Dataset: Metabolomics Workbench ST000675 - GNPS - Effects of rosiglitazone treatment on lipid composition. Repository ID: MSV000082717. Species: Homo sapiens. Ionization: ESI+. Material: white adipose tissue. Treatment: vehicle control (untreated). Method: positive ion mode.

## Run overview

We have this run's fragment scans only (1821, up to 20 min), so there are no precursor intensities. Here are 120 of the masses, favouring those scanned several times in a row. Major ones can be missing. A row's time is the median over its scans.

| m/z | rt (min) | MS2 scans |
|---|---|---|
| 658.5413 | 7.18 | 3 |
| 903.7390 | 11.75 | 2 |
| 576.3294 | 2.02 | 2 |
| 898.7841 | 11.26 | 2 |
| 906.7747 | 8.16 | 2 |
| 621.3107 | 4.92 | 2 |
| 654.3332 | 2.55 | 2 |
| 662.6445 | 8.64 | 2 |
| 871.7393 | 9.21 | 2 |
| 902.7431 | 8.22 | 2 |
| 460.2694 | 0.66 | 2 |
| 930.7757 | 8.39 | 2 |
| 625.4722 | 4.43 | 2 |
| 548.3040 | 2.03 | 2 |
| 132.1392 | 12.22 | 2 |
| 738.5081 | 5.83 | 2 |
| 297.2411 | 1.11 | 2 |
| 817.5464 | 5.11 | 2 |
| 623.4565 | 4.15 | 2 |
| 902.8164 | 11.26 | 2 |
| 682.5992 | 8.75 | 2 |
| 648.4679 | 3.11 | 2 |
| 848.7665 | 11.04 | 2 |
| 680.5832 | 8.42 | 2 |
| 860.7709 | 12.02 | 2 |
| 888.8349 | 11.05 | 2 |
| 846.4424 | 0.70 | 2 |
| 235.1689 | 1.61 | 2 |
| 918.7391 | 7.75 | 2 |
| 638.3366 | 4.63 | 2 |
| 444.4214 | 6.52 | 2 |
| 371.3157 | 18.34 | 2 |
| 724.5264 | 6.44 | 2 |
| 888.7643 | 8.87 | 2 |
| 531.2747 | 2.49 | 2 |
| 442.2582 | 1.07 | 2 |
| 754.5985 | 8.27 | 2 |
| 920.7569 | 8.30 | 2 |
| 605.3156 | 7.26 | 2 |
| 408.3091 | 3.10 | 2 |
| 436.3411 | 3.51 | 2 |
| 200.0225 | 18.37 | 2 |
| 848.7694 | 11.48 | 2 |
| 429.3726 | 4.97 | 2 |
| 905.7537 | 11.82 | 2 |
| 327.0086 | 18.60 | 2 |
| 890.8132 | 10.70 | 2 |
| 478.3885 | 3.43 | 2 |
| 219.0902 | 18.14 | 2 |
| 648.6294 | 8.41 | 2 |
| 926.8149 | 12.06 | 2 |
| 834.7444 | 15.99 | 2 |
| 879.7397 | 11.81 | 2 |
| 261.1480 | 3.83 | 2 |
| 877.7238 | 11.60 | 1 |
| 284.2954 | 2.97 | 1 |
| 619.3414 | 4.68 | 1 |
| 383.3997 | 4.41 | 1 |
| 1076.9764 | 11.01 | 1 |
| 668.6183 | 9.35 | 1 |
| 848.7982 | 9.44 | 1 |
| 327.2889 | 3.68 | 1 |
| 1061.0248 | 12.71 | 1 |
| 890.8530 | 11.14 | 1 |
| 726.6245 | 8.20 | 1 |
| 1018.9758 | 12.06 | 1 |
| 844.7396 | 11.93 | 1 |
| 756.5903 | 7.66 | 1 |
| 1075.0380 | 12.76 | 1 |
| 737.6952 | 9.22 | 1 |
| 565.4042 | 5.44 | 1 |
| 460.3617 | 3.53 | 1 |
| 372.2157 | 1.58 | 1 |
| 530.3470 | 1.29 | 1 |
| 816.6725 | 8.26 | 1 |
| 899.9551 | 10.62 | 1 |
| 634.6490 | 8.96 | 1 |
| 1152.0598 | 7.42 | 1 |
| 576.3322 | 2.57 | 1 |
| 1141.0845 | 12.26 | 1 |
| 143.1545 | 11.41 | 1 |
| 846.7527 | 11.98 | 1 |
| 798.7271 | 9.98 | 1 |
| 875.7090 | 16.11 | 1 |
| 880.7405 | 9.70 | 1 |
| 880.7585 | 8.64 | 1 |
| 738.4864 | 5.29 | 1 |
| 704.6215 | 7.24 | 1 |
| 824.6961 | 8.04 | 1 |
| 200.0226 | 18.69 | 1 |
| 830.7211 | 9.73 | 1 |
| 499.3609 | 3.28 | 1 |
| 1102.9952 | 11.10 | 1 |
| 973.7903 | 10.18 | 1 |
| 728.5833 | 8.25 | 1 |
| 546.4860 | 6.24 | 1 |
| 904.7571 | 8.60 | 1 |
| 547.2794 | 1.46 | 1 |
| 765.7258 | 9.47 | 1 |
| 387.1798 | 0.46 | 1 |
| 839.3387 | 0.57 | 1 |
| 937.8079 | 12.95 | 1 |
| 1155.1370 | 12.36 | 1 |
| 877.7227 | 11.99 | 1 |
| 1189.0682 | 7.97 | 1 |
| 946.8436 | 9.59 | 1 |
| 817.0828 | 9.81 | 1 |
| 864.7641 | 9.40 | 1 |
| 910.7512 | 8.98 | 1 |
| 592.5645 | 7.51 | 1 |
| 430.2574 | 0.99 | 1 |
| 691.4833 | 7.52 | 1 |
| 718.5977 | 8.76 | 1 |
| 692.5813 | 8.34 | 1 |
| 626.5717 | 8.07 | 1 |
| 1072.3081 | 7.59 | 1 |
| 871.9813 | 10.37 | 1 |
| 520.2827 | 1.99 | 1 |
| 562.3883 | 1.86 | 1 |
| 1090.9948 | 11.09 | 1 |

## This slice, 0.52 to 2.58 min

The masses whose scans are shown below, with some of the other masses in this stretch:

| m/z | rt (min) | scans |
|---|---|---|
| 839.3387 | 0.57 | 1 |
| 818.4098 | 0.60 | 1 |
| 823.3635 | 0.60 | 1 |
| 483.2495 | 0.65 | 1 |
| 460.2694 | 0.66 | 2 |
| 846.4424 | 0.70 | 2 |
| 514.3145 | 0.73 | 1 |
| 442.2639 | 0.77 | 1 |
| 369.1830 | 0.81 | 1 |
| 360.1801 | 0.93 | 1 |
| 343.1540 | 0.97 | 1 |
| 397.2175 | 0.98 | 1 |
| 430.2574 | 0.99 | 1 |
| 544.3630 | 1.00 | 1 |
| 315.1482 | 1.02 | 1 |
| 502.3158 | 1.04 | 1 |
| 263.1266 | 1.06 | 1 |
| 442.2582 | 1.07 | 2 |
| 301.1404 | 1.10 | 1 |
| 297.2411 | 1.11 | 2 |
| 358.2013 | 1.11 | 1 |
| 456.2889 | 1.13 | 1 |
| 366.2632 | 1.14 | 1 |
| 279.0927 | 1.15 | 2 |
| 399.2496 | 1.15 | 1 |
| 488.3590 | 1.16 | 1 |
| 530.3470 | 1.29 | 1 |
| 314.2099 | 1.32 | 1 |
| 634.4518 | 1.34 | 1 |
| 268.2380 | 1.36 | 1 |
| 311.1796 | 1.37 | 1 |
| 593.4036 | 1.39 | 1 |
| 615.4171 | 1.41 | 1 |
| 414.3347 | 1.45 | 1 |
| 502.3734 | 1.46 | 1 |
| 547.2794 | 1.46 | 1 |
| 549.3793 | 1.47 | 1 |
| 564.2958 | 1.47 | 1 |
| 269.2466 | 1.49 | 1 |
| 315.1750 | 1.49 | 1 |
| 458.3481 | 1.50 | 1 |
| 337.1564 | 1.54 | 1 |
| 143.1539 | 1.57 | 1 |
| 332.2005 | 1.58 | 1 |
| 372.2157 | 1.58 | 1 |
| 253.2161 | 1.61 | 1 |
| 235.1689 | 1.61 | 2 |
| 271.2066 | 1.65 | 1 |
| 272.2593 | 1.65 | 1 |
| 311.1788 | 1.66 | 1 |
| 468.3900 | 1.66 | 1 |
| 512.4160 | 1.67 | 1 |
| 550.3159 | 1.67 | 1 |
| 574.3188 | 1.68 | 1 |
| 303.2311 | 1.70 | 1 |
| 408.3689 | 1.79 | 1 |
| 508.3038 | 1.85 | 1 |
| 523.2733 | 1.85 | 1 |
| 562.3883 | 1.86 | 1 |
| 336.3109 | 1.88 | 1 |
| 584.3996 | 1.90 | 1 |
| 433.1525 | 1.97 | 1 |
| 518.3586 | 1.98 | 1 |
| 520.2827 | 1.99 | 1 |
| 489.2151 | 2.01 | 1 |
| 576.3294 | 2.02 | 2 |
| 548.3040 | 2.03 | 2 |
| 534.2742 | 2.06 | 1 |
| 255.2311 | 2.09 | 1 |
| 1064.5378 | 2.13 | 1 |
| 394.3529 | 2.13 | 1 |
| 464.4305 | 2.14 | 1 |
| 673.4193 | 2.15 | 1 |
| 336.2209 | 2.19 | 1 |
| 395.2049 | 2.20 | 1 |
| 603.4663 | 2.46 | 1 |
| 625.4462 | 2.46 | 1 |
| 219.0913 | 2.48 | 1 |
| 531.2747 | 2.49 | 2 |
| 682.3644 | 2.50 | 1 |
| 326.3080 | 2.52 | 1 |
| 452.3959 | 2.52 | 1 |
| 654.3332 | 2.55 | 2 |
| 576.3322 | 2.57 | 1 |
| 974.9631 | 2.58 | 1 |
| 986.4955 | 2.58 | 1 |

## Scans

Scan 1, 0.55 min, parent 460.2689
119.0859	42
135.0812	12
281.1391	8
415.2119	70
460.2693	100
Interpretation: Tentative composition C26H38NO6+.
Peak formulas, by exact mass:
  119.0859 C9H11+
  135.0812 C9H11O+
  281.1391 C15H21O5+ (C11H17NO lost)
  415.2119 C24H31O6+ (C2H7N lost)
  460.2693 C26H38NO6+ (precursor)

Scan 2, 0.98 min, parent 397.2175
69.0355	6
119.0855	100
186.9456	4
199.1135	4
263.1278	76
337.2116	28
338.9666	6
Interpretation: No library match. Formula candidates: C16H33N2O9+, score 0.18. Fragments with one fitting formula: 119.0855 C9H11+.

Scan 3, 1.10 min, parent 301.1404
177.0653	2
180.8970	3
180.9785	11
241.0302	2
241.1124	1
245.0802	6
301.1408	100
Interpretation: C16H22NaO4+; most likely C16H22O4 as [M+Na]+. No structure assigned.

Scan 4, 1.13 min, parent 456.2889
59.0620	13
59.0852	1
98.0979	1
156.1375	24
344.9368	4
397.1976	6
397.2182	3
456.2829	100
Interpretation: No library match. No confident formula. Precursor loses C3H9N to 397.2182. Fragments with one fitting formula: 59.0852 C4H11+.

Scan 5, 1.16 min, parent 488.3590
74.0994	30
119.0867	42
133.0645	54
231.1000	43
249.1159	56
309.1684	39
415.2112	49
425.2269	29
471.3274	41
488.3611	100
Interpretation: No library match. No confident formula. Fragments with one fitting formula: 119.0867 C9H11+.

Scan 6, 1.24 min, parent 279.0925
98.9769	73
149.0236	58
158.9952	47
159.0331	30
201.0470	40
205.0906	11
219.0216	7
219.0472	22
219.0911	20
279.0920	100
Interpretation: The ion is C18H16OP+. Some main peaks are unassigned, so the spectrum may be mixed.

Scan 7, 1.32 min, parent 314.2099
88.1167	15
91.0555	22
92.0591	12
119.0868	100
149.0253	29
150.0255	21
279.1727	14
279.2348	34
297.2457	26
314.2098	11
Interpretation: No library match. No confident formula. Precursor loses H2O + NH3 to 279.1727. Fragments with one fitting formula: 119.0868 C9H11+, 91.0555 C7H7+.

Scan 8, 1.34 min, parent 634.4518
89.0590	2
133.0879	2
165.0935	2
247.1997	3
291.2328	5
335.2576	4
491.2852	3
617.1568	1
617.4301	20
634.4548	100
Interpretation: Tentatively Nonoxynol-9, CCCCCCCCCc1ccc(OCCOCCOCCOCCOCCOCCOCCOCCOCCO)cc1 (C33H60O10, [M+NH4]+). Likely class: Phenol ethers.
Possible structures for C33H60O10 [M+NH4]+ (probability):
  Nonoxynol-9, CCCCCCCCCc1ccc(OCCOCCOCCOCCOCCOCCOCCOCCOCCO)cc1, p=64%
  CCC(C)CCC(CC)c1ccc(OCCOCCOCCOCCOCCOCCOCCOCCOCCO)cc1, p=7%
  CCC(C)CC(C)(CC)c1ccc(OCCOCCOCCOCCOCCOCCOCCOCCOCCO)cc1, p=6%
  CCCCCCC(C)(C)c1ccc(OCCOCCOCCOCCOCCOCCOCCOCCOCCO)cc1, p=4%
  something else, p=19%
Peak formulas, by exact mass:
  89.0590 C4H9O2+
  291.2328 C19H31O2+
  335.2576 C21H35O3+
  491.2852 C24H43O10+ (C9H21N lost)
  617.4301 C33H61O10+ (NH3 lost)
  634.4548 C33H64NO10+ (precursor)

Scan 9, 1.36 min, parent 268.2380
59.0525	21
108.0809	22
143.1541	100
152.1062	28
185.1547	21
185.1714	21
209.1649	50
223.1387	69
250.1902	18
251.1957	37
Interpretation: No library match. No confident formula. Precursor loses C3H9N to 209.1649. Fragments with one fitting formula: 143.1541 C8H19N2+, 108.0809 C7H10N+.

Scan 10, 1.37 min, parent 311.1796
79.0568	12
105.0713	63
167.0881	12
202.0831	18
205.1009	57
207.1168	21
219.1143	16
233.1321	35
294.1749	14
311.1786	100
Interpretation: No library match. No confident formula.

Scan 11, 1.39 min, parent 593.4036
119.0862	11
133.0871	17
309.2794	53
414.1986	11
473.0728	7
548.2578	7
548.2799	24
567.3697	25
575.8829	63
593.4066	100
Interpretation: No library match. No confident formula. Fragments with one fitting formula: 133.0871 C6H13O3+, 119.0862 C9H11+.

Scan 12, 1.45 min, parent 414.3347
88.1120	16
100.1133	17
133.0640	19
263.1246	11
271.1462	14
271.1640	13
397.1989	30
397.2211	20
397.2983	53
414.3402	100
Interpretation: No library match. No confident formula. Fragments with one fitting formula: 100.1133 C6H14N+, 88.1120 C5H14N+.

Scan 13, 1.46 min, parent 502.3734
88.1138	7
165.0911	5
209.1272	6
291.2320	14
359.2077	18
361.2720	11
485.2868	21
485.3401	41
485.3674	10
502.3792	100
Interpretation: Tentative composition C27H52NO7+. A better scan would help confirm this.

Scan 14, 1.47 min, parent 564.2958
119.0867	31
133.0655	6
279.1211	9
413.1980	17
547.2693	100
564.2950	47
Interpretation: Tentative composition C33H42NO7+.
Peak formulas, by exact mass:
  119.0867 C9H11+
  133.0655 C9H9O+
  413.1980 C24H29O6+ (C9H13NO lost)
  547.2693 C33H39O7+ (NH3 lost)
  564.2950 C33H42NO7+ (precursor)

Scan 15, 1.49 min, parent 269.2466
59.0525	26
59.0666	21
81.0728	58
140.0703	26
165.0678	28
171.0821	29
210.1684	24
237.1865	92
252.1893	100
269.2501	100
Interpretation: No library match. No confident formula.

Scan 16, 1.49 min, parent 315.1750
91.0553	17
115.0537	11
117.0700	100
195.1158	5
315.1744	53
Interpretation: Tentative composition C23H23O+.
Peak formulas, by exact mass:
  91.0553 C7H7+
  115.0537 C9H7+
  117.0700 C9H9+ (C14H14O lost)
  315.1744 C23H23O+ (precursor)

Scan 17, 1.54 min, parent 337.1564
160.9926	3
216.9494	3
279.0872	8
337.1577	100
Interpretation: Tentative composition C23H22NaO+. Another ion of the same compound would help confirm this.

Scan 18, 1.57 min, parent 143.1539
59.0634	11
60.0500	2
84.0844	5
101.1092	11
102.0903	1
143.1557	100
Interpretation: Tentative composition C8H19N2+. Another ion of the same compound would help confirm this.

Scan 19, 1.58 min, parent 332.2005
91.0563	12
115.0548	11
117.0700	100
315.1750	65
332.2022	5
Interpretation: Tentative composition C23H26NO+.
Peak formulas, by exact mass:
  115.0548 C9H7+
  117.0700 C9H9+
  315.1750 C23H23O+ (NH3 lost)
  332.2022 C23H26NO+ (precursor)

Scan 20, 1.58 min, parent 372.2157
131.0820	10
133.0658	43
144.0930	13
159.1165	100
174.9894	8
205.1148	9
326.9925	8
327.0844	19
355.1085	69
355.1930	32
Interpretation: C22H30NO4+; most likely C22H26O4 as [M+NH4]+. No structure assigned.
Peak formulas, by exact mass:
  133.0658 C9H9O+
  144.0930 C11H12+•
  159.1165 C12H15+
  355.1930 C22H27O4+ (NH3 lost)

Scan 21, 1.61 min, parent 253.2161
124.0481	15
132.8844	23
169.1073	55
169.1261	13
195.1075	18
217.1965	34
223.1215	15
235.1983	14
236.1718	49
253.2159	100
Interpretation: Tentative composition C16H29O2+.

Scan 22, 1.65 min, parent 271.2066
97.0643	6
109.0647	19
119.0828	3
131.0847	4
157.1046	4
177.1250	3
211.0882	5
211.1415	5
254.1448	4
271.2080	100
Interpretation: Tentative composition C19H27O+.

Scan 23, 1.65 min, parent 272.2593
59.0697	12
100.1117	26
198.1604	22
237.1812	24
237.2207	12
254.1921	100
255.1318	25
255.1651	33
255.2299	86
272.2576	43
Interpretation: The ion is C16H34NO2+. A better scan would help confirm this.

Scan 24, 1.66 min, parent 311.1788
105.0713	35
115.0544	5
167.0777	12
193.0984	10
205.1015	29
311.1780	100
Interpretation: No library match. Formula candidates: C16H27N2O2S+, score 0.18. Fragments with one fitting formula: 115.0544 C9H7+, 105.0713 C8H9+.

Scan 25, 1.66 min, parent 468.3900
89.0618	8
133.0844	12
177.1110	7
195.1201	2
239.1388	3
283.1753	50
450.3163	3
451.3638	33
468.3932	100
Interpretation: Tentative composition C24H54NO7+. This spectrum alone may not be enough to confirm it.
Possible structures for C24H50O7 [M+NH4]+ (probability):
  CCCCCCCCCCOCC(C)OCC(C)OCCOCCOCCOCCO (in silico), p=11%
  something else, p=89%
Peak formulas, by exact mass:
  283.1753 C12H27O7+ (C12H27N lost)
  451.3638 C24H51O7+ (NH3 lost)
  468.3932 C24H54NO7+ (precursor)

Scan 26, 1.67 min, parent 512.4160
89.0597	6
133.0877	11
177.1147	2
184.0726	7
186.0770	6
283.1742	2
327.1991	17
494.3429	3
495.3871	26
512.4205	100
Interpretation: Tentative composition C26H58NO8+. This spectrum alone may not be enough to confirm it.

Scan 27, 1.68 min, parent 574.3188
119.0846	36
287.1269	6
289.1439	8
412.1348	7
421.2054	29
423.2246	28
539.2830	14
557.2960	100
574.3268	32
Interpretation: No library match. No confident formula. Precursor loses NH3 to 557.2960, H2O + NH3 to 539.2830.

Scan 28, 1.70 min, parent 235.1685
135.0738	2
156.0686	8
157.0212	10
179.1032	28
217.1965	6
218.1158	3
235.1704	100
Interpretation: Tentative composition C15H23O2+. A better scan would help confirm this.

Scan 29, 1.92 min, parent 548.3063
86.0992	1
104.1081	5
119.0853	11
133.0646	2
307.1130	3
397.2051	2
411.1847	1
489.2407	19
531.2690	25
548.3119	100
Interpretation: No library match. No confident formula. Fragments with one fitting formula: 119.0853 C9H11+, 104.1081 C5H14NO+.

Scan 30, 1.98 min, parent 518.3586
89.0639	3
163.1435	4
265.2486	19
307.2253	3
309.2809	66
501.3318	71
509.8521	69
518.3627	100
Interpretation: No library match. No confident formula. Precursor loses NH3 to 501.3318. Fragments with one fitting formula: 163.1435 C7H19N2O2+.

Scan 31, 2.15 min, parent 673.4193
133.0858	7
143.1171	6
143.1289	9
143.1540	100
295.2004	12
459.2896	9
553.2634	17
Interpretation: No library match. No confident formula. Fragments with one fitting formula: 143.1540 C8H19N2+, 143.1289 C6H15N4+.

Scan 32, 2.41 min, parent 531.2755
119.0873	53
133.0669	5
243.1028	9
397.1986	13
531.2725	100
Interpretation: Tentative composition C33H39O6+. Another ion of the same compound would help confirm this.

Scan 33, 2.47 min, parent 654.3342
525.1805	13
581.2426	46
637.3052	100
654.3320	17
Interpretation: Tentatively CC(C)(C)c1ccc(OP2(=O)OCC3(CO2)COP(=O)(Oc2ccc(C(C)(C)C)cc2C(C)(C)C)OC3)c(C(C)(C)C)c1 (C33H50O8P2, [M+NH4]+).
Possible structures for C33H50O8P2 [M+NH4]+ (probability):
  CC(C)(C)c1ccc(OP2(=O)OCC3(CO2)COP(=O)(Oc2ccc(C(C)(C)C)cc2C(C)(C)C)OC3)c(C(C)(C)C)c1, p=63%
  something else, p=37%
Peak formulas, by exact mass:
  525.1805 C25H35O8P2+ (C8H19N lost)
  581.2426 C29H43O8P2+ (C4H11N lost)
  637.3052 C33H51O8P2+ (NH3 lost)
  654.3320 C33H54NO8P2+ (precursor)

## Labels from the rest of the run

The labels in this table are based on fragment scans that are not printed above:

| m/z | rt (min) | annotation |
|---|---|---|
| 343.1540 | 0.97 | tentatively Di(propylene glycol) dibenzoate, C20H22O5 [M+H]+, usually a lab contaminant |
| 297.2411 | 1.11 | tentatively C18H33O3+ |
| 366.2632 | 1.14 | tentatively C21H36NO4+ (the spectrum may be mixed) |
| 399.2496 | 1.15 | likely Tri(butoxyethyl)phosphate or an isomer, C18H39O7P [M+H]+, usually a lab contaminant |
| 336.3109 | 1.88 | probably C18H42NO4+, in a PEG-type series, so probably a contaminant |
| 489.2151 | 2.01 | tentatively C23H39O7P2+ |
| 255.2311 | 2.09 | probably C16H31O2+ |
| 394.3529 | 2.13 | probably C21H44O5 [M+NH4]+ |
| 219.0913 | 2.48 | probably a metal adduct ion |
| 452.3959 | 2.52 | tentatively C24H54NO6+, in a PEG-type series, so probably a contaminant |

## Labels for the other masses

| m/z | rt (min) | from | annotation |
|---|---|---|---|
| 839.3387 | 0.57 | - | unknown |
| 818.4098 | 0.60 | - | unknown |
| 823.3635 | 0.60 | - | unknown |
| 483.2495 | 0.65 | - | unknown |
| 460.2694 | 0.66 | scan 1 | tentatively C26H38NO6+ |
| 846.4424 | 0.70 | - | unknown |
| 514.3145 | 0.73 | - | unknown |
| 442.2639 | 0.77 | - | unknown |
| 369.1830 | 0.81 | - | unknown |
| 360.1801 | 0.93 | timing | probably [M+NH4]+ of the molecule that gives 343.1540 (tentatively Di(propylene glycol) dibenzoate), usually a lab contaminant |
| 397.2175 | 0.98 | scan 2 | unknown |
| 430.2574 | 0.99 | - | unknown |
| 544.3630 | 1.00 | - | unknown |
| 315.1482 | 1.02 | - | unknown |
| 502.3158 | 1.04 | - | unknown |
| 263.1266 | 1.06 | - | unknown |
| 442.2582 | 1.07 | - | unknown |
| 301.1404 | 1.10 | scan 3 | probably C16H22O4 [M+Na]+ |
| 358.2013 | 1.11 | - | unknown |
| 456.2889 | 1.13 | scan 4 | unknown |
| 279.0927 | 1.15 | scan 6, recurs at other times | probably C18H16OP+ (the spectrum may be mixed) (perhaps background, or a peak's tail) |
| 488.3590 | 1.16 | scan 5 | unknown |
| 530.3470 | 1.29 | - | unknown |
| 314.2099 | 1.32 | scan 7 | unknown |
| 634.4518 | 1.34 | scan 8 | tentatively Nonoxynol-9, C33H60O10 [M+NH4]+, usually a lab contaminant |
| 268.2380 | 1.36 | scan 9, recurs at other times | unknown (perhaps background, or a peak's tail) |
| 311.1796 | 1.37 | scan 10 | unknown |
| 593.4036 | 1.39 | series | likely an ethoxylated polymer, one of a series with steps of C2H4O |
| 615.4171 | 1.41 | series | likely an ethoxylated polymer, one of a series with steps of C2H4O |
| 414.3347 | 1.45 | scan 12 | unknown |
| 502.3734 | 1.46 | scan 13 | tentatively C27H52NO7+, in a PEG-type series, so probably a contaminant |
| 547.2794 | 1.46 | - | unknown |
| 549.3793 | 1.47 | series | likely an ethoxylated polymer, one of a series with steps of C2H4O |
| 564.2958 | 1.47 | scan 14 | tentatively C33H42NO7+ |
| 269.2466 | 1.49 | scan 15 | unknown |
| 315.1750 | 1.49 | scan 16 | tentatively C23H23O+ |
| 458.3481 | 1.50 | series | likely an ethoxylated polymer, one of a series with steps of C2H4O |
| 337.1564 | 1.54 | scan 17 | tentatively C23H22NaO+ |
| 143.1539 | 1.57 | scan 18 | tentatively C8H19N2+ |
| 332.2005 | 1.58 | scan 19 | tentatively C23H26NO+ |
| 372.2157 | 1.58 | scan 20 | probably C22H26O4 [M+NH4]+ |
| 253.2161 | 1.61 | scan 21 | tentatively C16H29O2+ |
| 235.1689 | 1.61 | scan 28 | tentatively C15H23O2+ |
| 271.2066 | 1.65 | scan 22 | tentatively C19H27O+ |
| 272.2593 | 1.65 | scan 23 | probably C16H34NO2+ |
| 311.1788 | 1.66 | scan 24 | unknown |
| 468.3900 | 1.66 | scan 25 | tentatively C24H54NO7+, in a PEG-type series, so probably a contaminant |
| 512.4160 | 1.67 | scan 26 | tentatively C26H58NO8+, in a PEG-type series, so probably a contaminant |
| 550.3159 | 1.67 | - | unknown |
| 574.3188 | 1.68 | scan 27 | unknown |
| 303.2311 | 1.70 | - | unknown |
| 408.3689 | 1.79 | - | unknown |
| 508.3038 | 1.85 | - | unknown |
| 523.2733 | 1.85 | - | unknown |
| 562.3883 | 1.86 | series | likely an ethoxylated polymer, one of a series with steps of C2H4O |
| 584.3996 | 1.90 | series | likely an ethoxylated polymer, one of a series with steps of C2H4O |
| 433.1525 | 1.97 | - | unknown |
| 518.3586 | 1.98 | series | likely an ethoxylated polymer, one of a series with steps of C2H4O |
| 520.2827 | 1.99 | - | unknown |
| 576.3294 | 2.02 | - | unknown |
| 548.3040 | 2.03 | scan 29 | unknown |
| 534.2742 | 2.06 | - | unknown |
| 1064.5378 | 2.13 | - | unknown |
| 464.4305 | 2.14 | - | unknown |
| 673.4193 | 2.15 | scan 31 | unknown |
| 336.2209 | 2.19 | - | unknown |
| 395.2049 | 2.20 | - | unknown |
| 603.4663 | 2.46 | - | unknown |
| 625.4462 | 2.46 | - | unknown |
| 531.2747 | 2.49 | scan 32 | tentatively C33H39O6+ |
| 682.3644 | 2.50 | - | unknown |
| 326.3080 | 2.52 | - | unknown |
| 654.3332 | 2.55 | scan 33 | tentatively CC(C)(C)c1ccc(OP2(=O)OCC3(CO2)COP(=O)(Oc2ccc(C(C)(C)C)cc2C(C)(C)C)OC3)c(C(C)(C)C)c1, C33H50O8P2 [M+NH4]+, usually a lab contaminant |
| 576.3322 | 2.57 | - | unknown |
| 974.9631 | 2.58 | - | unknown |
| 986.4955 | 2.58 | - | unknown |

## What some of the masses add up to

- At 0.97 min, 2 masses probably come from one molecule, tentatively Di(propylene glycol) dibenzoate (C20H22O5), usually a lab contaminant: 343.1540 [M+H]+ and 360.1801 [M+NH4]+.